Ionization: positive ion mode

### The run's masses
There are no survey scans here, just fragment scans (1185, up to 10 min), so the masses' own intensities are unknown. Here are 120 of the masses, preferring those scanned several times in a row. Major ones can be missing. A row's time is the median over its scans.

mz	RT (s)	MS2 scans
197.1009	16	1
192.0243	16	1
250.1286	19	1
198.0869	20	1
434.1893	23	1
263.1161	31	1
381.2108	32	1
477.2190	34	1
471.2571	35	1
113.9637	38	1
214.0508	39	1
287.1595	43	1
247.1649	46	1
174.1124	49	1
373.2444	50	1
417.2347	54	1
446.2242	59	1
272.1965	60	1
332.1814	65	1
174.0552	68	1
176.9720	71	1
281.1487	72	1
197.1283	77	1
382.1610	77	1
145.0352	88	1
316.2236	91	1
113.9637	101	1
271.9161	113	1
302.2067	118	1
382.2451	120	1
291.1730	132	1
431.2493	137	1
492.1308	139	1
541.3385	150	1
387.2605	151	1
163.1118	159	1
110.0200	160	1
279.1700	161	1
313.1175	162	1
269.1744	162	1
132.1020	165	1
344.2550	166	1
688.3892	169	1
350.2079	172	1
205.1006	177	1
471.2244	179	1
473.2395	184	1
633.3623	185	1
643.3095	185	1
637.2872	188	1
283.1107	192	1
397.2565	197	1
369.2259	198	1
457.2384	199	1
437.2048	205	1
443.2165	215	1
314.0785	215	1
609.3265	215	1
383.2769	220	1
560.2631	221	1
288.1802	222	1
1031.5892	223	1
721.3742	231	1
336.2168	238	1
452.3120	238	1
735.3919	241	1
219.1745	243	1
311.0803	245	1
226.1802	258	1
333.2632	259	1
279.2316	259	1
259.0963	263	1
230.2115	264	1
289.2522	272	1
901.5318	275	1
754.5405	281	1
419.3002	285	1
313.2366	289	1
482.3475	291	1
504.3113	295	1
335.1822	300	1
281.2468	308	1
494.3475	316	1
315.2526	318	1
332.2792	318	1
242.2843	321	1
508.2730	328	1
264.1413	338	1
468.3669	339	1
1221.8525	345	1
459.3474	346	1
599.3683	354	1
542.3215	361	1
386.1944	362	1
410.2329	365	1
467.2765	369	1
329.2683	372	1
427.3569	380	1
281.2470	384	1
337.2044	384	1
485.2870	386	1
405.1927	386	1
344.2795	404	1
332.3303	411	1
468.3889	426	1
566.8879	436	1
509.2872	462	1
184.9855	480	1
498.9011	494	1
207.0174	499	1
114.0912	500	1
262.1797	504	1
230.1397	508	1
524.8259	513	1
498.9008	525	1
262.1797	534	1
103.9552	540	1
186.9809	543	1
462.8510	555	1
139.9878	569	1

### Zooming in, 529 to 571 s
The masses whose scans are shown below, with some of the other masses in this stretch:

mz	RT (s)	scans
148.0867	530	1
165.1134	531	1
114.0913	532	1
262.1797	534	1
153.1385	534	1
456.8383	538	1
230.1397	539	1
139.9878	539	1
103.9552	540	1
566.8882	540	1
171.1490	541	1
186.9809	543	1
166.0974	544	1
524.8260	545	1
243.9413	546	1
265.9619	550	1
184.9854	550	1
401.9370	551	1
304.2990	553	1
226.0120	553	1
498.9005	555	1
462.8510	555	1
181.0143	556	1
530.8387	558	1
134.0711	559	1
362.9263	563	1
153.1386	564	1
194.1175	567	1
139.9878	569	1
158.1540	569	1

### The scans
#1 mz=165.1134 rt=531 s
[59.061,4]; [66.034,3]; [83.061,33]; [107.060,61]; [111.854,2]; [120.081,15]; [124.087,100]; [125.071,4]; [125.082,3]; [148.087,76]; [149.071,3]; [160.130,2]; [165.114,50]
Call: Composition C8H13N4+; not identified further.
Peak formulas, by exact mass:
  59.061 C2H7N2+
  83.061 C4H7N2+ loss of C4H6N2
  107.060 C6H7N2+ loss of C2H6N2
  124.087 C6H10N3+ loss of C2H3N
  148.087 C8H10N3+ loss of NH3
  165.114 precursor

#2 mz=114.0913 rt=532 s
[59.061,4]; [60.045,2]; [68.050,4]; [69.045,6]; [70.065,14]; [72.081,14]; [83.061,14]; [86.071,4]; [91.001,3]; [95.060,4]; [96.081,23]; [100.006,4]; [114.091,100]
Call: Composition C6H12NO+; not identified further.
Peak formulas, by exact mass:
  60.045 C2H6NO+ loss of C4H6
  68.050 C4H6N+ loss of C2H6O
  70.065 C4H8N+ loss of C2H4O
  72.081 C4H10N+ loss of C2H2O
  96.081 C6H10N+ loss of H2O
  114.091 precursor

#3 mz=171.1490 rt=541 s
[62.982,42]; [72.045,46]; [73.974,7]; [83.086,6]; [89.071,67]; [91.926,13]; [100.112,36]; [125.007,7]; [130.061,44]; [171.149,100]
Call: C9H19N2O+; most likely C9H18N2O as [M+H]+. No structure assigned.
Peak formulas, by exact mass:
  72.045 C3H6NO+ loss of C6H13N
  83.086 C6H11+ loss of C3H8N2O
  89.071 C3H9N2O+ loss of C6H10
  100.112 C6H14N+ loss of C3H5NO
  171.149 precursor

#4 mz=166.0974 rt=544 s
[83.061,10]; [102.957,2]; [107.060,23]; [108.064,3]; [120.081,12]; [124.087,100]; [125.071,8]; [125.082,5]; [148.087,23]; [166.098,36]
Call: C8H12N3O+; most likely C8H11N3O as [M+H]+. No structure assigned.
Peak formulas, by exact mass:
  83.061 C4H7N2+ loss of C4H5NO
  107.060 C6H7N2+ loss of C2H5NO
  124.087 C6H10N3+ loss of C2H2O
  125.071 C6H9N2O+ loss of C2H3N
  148.087 C8H10N3+ loss of H2O
  166.098 precursor

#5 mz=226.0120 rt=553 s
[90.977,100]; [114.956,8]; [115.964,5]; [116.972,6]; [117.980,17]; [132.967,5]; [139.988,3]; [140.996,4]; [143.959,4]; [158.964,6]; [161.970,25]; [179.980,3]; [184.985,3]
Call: Reads as inorganic or metal-containing ion.

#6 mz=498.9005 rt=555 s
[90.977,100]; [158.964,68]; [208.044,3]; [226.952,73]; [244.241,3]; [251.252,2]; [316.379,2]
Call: Reads as salt cluster ion.

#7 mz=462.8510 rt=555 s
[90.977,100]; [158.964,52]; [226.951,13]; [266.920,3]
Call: Reads as salt cluster ion (C4H8O10Cl2Na6K+).

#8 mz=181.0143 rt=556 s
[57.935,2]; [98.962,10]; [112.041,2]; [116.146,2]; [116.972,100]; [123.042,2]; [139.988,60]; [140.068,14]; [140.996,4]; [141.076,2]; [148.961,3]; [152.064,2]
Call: Reads as inorganic or metal-containing ion.

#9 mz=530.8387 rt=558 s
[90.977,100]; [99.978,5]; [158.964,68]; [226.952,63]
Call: Reads as salt cluster ion (C5H9O12Cl2Na7K+).

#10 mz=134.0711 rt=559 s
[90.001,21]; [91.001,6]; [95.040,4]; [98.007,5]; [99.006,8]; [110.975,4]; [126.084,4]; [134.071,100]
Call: Ion formula probably C7H8N3+. This scan alone may not settle the call.

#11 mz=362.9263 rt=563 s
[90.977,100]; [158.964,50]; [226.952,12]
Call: Reads as salt cluster ion.

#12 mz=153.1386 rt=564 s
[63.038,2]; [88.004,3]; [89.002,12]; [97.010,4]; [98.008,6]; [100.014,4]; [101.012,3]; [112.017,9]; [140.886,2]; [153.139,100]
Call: Ion formula probably C9H17N2+. This scan alone may not settle the call.

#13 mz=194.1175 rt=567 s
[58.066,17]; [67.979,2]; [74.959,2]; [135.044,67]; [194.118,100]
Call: C11H16NO2+; most likely C11H15NO2 as [M+H]+. No structure assigned.
Peak formulas, by exact mass:
  58.066 C3H8N+
  135.044 C8H7O2+ loss of C3H9N
  194.118 precursor
Structure candidates for C11H15NO2 [M+H]+, most likely first:
  1,3-Benzodioxolylbutanamine, CCC(N)Cc1ccc2c(c1)OCO2, p=0.24
  3-[[ethyl(methyl)amino]methyl]benzoic acid, CCN(C)Cc1cccc(C(=O)O)c1, p=0.05
  CNC(C)Cc1cccc(C(=O)O)c1 (in silico), p=0.03
  other, p=0.68

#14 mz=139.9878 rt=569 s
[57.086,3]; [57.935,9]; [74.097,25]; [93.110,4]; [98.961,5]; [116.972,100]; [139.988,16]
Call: Reads as inorganic or metal-containing ion. This scan alone may not settle the call.

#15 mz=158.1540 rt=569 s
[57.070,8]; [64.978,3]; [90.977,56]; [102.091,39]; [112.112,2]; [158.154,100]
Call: C9H20NO+; most likely C9H19NO as [M+H]+. No structure assigned.

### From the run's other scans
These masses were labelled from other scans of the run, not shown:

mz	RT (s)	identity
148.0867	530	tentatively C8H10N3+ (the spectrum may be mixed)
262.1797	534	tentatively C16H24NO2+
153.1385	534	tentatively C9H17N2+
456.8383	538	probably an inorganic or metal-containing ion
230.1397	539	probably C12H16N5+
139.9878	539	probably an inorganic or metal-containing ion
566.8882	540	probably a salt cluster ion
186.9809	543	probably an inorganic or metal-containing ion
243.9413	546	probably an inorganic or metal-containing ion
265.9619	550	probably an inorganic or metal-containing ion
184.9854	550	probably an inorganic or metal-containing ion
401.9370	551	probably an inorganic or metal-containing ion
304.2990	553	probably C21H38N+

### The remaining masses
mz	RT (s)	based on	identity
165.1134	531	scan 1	C8H13N4+
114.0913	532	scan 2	C6H12NO+
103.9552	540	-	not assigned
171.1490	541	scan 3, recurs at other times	probably C9H18N2O [M+H]+ (perhaps background, or a peak's tail)
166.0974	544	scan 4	probably C8H11N3O [M+H]+
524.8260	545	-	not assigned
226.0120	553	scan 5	probably an inorganic or metal-containing ion
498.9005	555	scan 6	probably a salt cluster ion
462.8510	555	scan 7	probably a salt cluster ion
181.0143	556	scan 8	probably an inorganic or metal-containing ion
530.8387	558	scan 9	probably a salt cluster ion
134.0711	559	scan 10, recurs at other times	tentatively C7H8N3+ (perhaps background, or a peak's tail)
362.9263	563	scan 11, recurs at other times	probably a salt cluster ion (perhaps background, or a peak's tail)
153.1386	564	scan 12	tentatively C9H17N2+
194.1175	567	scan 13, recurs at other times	probably C11H15NO2 [M+H]+ (perhaps background, or a peak's tail)
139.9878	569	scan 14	probably an inorganic or metal-containing ion
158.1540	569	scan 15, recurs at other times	probably C9H19NO [M+H]+ (perhaps background, or a peak's tail)